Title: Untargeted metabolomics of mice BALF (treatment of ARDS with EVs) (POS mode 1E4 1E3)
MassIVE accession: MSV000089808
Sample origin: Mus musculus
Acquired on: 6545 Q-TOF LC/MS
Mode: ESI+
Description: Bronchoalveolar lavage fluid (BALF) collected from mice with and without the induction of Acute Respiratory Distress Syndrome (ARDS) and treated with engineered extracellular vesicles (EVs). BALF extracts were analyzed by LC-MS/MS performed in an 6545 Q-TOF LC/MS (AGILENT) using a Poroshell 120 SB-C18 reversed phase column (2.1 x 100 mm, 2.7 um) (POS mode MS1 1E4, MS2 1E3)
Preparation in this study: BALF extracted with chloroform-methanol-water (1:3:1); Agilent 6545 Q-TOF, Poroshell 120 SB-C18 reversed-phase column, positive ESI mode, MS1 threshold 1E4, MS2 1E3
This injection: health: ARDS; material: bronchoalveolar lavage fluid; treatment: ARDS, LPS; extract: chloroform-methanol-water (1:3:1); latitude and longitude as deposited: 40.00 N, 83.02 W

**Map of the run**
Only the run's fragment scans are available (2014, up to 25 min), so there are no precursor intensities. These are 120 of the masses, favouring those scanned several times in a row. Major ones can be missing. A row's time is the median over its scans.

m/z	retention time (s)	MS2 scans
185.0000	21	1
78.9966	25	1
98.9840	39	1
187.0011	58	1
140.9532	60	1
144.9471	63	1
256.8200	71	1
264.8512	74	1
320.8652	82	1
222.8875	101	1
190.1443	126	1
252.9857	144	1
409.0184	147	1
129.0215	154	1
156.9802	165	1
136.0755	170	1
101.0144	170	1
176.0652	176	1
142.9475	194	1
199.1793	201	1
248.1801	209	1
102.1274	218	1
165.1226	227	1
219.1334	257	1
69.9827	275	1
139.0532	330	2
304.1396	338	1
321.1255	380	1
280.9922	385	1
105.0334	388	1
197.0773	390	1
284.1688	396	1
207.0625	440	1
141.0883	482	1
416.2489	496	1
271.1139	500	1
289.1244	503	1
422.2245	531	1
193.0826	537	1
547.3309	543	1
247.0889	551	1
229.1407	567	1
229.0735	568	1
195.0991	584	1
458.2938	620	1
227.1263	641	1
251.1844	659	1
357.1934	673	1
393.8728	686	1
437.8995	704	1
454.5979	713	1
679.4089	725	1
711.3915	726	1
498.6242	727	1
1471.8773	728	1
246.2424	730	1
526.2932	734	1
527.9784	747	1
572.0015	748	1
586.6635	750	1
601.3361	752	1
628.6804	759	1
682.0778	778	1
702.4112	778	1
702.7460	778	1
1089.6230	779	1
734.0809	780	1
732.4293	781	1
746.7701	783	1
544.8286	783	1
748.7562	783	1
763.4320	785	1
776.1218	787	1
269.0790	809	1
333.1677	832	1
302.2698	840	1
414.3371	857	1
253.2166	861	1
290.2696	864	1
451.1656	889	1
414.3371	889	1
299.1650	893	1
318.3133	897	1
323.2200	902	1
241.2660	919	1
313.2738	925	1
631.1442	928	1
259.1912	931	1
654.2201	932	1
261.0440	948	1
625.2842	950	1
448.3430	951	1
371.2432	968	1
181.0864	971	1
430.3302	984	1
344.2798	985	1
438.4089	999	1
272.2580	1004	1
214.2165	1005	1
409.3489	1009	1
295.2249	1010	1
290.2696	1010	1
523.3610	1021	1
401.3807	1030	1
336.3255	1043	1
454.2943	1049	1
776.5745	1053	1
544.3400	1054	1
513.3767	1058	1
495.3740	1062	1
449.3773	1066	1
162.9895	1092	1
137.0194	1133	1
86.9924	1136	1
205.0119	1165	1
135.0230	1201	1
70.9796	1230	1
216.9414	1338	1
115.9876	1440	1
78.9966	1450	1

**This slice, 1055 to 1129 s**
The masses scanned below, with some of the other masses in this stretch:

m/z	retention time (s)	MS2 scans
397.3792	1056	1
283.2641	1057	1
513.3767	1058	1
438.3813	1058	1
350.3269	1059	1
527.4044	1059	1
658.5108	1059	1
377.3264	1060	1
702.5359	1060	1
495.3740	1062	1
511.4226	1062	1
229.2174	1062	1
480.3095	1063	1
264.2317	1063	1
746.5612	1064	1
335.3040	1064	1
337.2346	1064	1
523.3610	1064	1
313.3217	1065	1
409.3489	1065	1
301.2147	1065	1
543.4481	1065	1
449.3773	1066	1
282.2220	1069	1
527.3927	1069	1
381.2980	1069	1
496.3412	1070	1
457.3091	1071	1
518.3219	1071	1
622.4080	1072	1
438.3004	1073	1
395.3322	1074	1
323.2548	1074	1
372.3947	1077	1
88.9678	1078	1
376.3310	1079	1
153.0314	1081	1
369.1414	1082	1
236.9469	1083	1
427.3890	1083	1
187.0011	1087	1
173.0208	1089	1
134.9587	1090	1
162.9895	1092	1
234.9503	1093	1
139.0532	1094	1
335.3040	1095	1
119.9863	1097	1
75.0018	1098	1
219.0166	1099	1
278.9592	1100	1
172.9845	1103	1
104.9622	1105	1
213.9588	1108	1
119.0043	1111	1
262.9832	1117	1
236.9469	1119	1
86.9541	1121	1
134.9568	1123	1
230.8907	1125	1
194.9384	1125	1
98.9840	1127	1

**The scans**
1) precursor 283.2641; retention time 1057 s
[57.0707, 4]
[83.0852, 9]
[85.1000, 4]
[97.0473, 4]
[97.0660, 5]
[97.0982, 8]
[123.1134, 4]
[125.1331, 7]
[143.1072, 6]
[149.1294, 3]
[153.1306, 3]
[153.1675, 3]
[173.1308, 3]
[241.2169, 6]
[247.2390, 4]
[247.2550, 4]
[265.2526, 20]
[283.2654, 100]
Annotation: Likely the lipid FA 18:1 (C18H34O2, [M+H]+). Confidence 0.74.
Annotated peaks: 57.0707 C4H9+; 83.0852 C6H11+; 85.1000 C6H13+ (C12H22O2 lost); 97.0660 C6H9O+ (C12H26O lost); 125.1331 C9H17+ (C9H18O2 lost); 143.1072 C8H15O2+ (C10H20 lost); 241.2169 C15H29O2+ (C3H6 lost); 247.2390 C18H31+ (2 H2O lost); 265.2526 C18H33O+ (H2O lost); 283.2654 precursor

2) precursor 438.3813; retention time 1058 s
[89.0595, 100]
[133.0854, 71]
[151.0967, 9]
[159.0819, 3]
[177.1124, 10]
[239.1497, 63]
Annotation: Likely formula C23H48O6 ([M+NH4]+, ion C23H52NO6+). Confidence 0.87. Likely class: Organooxygen compounds. A better scan would help confirm this.
Chance of each structure for C23H48O6 [M+NH4]+: 17% 2-[2-[2-[2-(2-tridecoxyethoxy)ethoxy]ethoxy]ethoxy]ethanol, CCCCCCCCCCCCCOCCOCCOCCOCCOCCO; 4% CCCCCCCCCCCC(C)OCCOCCOCCOCCOCCO (in silico); 79% something else
Annotated peaks: 151.0967 C6H15O4+; 239.1497 C10H23O6+ (C13H29N lost)

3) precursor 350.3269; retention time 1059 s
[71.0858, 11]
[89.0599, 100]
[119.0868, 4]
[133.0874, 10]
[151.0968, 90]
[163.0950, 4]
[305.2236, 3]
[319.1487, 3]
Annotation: Likely formula C19H40O4 ([M+NH4]+, ion C19H44NO4+). Confidence 0.93. Likely class: Organooxygen compounds.
Chance of each structure for C19H40O4 [M+NH4]+: 50% 2-[2-(2-tridecoxyethoxy)ethoxy]ethanol, CCCCCCCCCCCCCOCCOCCOCCO; 9% 2-[2-(2-tridecan-2-yloxyethoxy)ethoxy]ethanol, CCCCCCCCCCCC(C)OCCOCCOCCO; 41% something else
Annotated peaks: 71.0858 C5H11+; 151.0968 C6H15O4+ (C13H29N lost)

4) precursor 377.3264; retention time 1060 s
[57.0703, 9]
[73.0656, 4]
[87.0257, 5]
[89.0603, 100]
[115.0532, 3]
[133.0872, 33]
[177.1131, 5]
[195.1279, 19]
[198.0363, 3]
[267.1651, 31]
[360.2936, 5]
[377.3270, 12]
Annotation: Tentatively 2-[2-[2-(2-tridecoxyethoxy)ethoxy]ethoxy]ethanol, CCCCCCCCCCCCCOCCOCCOCCOCCO or a related isomer (C21H44O5, [M+H]+). Confidence 0.52. Likely class: Organooxygen compounds. A better scan would help confirm this.
Annotated peaks: 57.0703 C4H9+; 377.3270 precursor

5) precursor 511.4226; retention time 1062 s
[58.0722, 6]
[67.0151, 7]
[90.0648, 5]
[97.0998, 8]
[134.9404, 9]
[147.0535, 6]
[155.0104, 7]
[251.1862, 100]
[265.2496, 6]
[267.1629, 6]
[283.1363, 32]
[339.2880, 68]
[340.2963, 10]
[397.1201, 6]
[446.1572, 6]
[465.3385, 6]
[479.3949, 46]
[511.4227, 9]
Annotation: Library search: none. Candidate ion formulas, none certain: C33H55N2O2+, score 0.12. Mass differences fit CH4O to 479.3949.

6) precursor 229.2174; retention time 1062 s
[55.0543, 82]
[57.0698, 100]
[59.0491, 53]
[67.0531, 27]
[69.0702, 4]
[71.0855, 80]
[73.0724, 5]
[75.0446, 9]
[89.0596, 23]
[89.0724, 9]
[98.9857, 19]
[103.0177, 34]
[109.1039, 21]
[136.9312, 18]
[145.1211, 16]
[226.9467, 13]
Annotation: Likely formula C14H28O2 ([M+H]+, ion C14H29O2+). Confidence 0.82.
Chance of each structure for C14H28O2 [M+H]+: 11% Myristic acid, CCCCCCCCCCCCCC(=O)O; 89% something else
Annotated peaks: 55.0543 C4H7+ (C10H22O2 lost); 57.0698 C4H9+ (C10H20O2 lost); 59.0491 C3H7O+ (C11H22O lost); 67.0531 C5H7+; 71.0855 C5H11+ (C9H18O2 lost); 75.0446 C3H7O2+ (C11H22 lost); 145.1211 C8H17O2+ (C6H12 lost)

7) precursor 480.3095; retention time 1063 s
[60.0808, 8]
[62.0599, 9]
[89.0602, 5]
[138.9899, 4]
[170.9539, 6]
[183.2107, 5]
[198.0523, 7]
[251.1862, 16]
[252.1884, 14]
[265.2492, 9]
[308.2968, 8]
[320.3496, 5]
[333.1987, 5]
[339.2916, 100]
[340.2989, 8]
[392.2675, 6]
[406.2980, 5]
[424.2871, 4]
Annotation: LPE 18:1, C23H46NO7P, [M+H]+; lysophosphatidylethanolamine by its class-specific fragments. Double-bond position and branching are not determined.
Annotated peaks: 62.0599 C2H8NO+; 89.0602 C4H9O2+; 183.2107 C13H27+; 265.2492 C18H33O+; 308.2968 C20H38NO+ (C3H9O6P lost); 339.2916 C21H39O3+ (C2H8NO4P lost)

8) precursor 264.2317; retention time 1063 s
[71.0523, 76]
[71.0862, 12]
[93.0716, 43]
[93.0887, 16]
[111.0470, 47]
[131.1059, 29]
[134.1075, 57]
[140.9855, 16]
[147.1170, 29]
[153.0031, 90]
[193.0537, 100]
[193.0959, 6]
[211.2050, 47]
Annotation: Ion formula probably C15H31NNaO+. Another ion of the same compound would help confirm this. Much of the strong signal is not assigned to this ion.

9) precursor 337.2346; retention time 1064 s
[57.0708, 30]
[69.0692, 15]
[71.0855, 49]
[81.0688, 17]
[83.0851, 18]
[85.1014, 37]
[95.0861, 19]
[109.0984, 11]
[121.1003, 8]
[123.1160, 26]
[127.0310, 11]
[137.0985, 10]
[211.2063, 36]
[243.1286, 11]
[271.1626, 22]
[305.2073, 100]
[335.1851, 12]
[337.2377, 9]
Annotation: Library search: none. Candidate ion formulas, none certain: C20H33O4+, score 0.52. The first would be C20H32O4 as [M+H]+. If C20H33O4+: fragments: 305.2073 C19H29O3+, 211.2063 C14H27O+, 123.1160 C9H15+, 121.1003 C9H13+, 95.0861 C7H11+, 85.1014 C6H13+, 83.0851 C6H11+, 81.0688 C6H9+, 71.0855 C5H11+, 69.0692 C5H9+, 57.0708 C4H9+. Mass differences fit CH4O to 305.2073.

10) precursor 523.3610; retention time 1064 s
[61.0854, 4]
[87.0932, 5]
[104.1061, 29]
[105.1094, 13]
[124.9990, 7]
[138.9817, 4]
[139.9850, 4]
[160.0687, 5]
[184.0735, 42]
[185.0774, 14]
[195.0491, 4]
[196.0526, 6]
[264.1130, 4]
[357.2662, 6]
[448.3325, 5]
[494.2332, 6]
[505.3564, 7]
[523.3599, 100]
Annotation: Ion formula probably C26H53NO7P+. The selected precursor is its M+1 isotope peak. Confidence 0.70.

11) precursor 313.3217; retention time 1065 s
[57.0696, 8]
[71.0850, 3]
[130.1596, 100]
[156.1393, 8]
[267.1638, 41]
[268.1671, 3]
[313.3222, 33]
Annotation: Likely formula C19H40N2O ([M+H]+, ion C19H41N2O+). Confidence 0.94. Likely class: Organic carbonic acids and derivatives.
Chance of each structure for C19H40N2O [M+H]+: 28% 1,1-dibutyl-3-decylurea, CCCCCCCCCCNC(=O)N(CCCC)CCCC; 72% something else
Annotated peaks: 57.0696 C4H9+; 130.1596 C8H20N+ (C11H21NO lost); 156.1393 C9H18NO+ (C10H23N lost); 313.3222 precursor

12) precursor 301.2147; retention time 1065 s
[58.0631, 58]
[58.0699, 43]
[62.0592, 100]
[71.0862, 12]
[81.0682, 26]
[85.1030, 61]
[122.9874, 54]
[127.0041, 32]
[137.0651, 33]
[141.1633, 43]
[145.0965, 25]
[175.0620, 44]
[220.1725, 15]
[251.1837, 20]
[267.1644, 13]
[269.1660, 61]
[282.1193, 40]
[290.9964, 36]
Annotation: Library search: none. No formula scored well.

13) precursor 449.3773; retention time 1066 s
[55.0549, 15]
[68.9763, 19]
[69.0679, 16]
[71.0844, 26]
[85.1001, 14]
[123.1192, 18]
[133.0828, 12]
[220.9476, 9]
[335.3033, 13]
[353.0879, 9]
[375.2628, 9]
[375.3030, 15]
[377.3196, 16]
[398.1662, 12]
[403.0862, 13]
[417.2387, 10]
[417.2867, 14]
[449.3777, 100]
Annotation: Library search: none. No formula scored well.

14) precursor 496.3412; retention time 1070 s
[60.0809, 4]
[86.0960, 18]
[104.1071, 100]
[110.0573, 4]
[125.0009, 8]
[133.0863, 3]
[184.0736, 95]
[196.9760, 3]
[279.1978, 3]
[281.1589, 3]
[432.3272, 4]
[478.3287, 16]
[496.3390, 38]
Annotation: LPC 16:0, C24H50NO7P, [M+H]+; lysophosphatidylcholine by its class-specific fragments. Branching and the place of the chain on the backbone are not determined.
Annotated peaks: 60.0809 C3H10N+; 86.0960 C5H12N+; 104.1071 C5H14NO+; 125.0009 C2H6O4P+; 478.3287 C24H49NO6P+ (H2O lost); 496.3390 precursor

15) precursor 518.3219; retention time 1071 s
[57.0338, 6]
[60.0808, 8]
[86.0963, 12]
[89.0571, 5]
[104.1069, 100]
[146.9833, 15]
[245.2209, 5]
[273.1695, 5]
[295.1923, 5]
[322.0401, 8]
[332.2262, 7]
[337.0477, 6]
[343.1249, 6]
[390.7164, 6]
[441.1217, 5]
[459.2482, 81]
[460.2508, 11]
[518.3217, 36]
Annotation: Elutes with scan 14, and together they fit one molecule, C24H50NO7P, as [M+H]+ there and [M+Na]+ here. Tentative: LPC 16:0 (C24H50NO7P, [M+Na]+). (lysophosphatidylcholine).
Annotated peaks: 60.0808 C3H10N+; 86.0963 C5H12N+; 104.1069 C5H14NO+; 146.9833 C4H4O4P+; 459.2482 C21H41NaO7P+ (C3H9N lost); 518.3217 precursor

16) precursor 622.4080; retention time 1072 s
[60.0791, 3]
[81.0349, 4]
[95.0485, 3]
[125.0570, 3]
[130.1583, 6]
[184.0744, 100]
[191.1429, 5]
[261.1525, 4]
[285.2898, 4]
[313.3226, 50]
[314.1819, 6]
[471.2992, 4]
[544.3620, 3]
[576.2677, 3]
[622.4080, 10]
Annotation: Tentatively the lipid PC 23:1;O (C31H60NO9P, [M+H]+). Confidence 0.58.
Annotated peaks: 130.1583 C8H20N+; 191.1429 C13H19O+; 622.4080 precursor

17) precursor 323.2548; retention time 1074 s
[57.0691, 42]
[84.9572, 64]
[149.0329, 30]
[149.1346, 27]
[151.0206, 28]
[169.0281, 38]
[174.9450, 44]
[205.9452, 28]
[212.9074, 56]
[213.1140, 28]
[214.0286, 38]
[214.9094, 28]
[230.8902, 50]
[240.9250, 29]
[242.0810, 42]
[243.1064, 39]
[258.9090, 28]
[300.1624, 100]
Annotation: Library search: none. No formula scored well.

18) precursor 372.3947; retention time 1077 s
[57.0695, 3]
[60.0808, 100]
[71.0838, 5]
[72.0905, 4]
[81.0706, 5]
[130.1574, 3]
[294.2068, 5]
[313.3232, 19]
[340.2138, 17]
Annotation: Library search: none. Candidate ion formulas, none certain: C22H50N3O+, score 0.17. Mass differences fit C3H9N to 313.3232.

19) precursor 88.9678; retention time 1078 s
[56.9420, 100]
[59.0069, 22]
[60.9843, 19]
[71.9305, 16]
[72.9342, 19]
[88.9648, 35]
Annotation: Likely inorganic or metal-containing ion. Confidence 0.80.

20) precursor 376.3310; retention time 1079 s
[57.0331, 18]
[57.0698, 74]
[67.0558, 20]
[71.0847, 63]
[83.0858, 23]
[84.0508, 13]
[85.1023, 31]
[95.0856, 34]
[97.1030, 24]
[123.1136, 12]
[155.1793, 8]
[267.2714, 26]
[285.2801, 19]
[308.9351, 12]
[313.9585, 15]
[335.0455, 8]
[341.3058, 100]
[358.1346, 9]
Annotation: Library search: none. No formula scored well.

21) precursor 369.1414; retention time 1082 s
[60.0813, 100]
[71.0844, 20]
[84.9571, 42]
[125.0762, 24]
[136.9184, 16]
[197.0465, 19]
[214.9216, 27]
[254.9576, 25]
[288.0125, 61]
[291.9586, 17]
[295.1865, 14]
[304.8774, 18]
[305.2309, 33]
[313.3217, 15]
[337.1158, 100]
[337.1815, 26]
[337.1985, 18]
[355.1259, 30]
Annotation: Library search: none. No formula scored well. Mass differences fit CH4O to 337.1158.

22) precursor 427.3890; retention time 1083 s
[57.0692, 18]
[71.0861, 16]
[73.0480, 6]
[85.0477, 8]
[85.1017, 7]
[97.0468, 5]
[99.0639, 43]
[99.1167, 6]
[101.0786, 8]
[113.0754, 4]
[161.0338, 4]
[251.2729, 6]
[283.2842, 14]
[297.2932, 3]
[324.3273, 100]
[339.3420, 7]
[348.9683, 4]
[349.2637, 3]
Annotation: Likely formula C25H50N2O3 ([M+H]+, ion C25H51N2O3+). Confidence 0.84. Likely class: Carboxylic acids and derivatives.
Chance of each structure for C25H50N2O3 [M+H]+: 39% carboxymethyl-dimethyl-[3-(octadecanoylamino)propyl]azanium, CCCCCCCCCCCCCCCCCC(=O)NCCC[N+](C)(C)CC(=O)[O-]; 5% CC(C)CCCCCCCCCCCCCCC(=O)NCCC[N+](C)(C)CC(=O)[O-]; 56% something else
Annotated peaks: 57.0692 C4H9+; 71.0861 C5H11+; 85.1017 C6H13+; 99.1167 C7H15+; 251.2729 C18H35+ (C7H16N2O3 lost); 324.3273 C21H42NO+ (C4H9NO2 lost)

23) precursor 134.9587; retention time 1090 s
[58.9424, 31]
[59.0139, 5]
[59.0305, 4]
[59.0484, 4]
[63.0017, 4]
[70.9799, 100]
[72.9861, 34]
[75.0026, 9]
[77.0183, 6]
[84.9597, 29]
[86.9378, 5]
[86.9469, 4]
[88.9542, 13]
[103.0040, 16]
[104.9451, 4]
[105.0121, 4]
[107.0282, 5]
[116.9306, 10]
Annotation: Likely inorganic or metal-containing ion. Confidence 0.80.

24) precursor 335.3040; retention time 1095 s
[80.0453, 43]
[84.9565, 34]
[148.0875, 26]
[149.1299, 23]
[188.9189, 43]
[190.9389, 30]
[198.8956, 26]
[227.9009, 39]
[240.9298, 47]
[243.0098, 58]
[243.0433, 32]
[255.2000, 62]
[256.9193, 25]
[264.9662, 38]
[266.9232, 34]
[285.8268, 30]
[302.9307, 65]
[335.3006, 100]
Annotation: Ion formula probably C19H40N2NaO+. Another ion of the same compound would help confirm this. Much of the strong signal is not assigned to this ion.

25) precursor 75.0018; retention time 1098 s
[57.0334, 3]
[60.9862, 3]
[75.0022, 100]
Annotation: Ion formula probably CH3N2S+. Another ion of the same compound would help confirm this. Confidence 0.89.

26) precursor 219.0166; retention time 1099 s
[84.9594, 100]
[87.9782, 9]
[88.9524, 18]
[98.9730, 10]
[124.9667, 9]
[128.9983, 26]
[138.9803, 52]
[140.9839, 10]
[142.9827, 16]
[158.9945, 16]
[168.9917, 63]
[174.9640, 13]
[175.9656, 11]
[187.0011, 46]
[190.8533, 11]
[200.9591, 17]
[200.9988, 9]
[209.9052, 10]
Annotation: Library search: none. No formula scored well. Mass differences fit C2H4O2 to 158.9945.

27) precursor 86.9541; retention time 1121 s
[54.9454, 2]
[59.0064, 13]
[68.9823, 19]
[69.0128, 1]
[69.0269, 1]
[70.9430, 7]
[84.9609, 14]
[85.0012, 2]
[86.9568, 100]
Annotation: Likely inorganic or metal-containing ion. Confidence 0.80.

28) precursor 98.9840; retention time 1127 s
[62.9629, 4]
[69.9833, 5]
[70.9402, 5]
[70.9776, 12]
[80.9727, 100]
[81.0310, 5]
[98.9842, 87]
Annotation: Likely inorganic or metal-containing ion. Confidence 0.80.

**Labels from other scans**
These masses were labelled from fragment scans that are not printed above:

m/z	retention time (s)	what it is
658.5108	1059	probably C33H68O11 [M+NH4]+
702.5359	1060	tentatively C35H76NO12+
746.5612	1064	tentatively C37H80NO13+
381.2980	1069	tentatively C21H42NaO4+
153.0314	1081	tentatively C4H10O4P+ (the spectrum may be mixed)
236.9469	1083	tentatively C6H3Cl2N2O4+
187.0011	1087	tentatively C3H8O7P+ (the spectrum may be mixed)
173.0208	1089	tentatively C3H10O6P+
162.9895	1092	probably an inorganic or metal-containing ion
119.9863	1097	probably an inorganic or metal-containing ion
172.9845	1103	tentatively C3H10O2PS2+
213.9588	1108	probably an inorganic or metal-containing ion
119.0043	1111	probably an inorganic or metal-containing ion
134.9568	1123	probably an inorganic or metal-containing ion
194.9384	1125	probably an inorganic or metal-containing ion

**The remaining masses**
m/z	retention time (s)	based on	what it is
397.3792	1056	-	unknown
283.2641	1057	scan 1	likely FA 18:1, C18H34O2 [M+H]+
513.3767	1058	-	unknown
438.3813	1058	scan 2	probably C23H48O6 [M+NH4]+
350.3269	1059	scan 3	probably C19H40O4 [M+NH4]+
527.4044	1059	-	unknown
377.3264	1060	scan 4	tentatively 2-[2-[2-(2-tridecoxyethoxy)ethoxy]ethoxy]ethanol or an isomer, C21H44O5 [M+H]+, usually a lab contaminant
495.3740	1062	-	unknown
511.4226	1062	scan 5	unknown
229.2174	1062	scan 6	probably C14H28O2 [M+H]+
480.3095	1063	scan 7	LPE 18:1, C23H46NO7P [M+H]+
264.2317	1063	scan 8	tentatively C15H31NNaO+ (the spectrum may be mixed)
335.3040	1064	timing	probably [M+Na]+ of the molecule that gives 313.3217 (C19H40N2O)
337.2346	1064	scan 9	unknown
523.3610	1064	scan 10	perhaps an isotope peak of C26H53NO7P+
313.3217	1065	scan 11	probably C19H40N2O [M+H]+
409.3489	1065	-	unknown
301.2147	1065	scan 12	unknown
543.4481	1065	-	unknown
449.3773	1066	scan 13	unknown
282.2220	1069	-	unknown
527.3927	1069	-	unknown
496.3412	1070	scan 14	LPC 16:0, C24H50NO7P [M+H]+
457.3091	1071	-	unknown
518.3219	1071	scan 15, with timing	probably [M+Na]+ of the molecule that gives 496.3412 (LPC 16:0)
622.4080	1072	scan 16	tentatively PC 23:1;O, C31H60NO9P [M+H]+
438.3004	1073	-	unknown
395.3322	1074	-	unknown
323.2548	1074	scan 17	unknown
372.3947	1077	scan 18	unknown
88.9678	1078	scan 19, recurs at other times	probably an inorganic or metal-containing ion (perhaps background, or a peak's tail)
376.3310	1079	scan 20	unknown
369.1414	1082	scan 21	unknown
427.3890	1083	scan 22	probably C25H50N2O3 [M+H]+
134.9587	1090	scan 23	probably an inorganic or metal-containing ion
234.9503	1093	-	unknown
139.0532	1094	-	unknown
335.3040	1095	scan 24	tentatively C19H40N2NaO+ (the spectrum may be mixed)
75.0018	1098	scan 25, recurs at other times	tentatively CH3N2S+ (perhaps background, or a peak's tail)
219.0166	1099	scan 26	unknown
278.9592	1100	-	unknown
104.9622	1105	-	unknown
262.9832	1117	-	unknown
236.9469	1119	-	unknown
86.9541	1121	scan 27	probably an inorganic or metal-containing ion
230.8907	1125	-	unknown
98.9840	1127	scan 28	probably an inorganic or metal-containing ion

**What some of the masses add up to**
- At 1065 s, 2 masses probably come from one molecule, C19H40N2O: 313.3217 [M+H]+ and 335.3040 [M+Na]+.
- At 1070 s, 2 masses probably come from one molecule, LPC 16:0 (C24H50NO7P): 496.3412 [M+H]+ and 518.3219 [M+Na]+.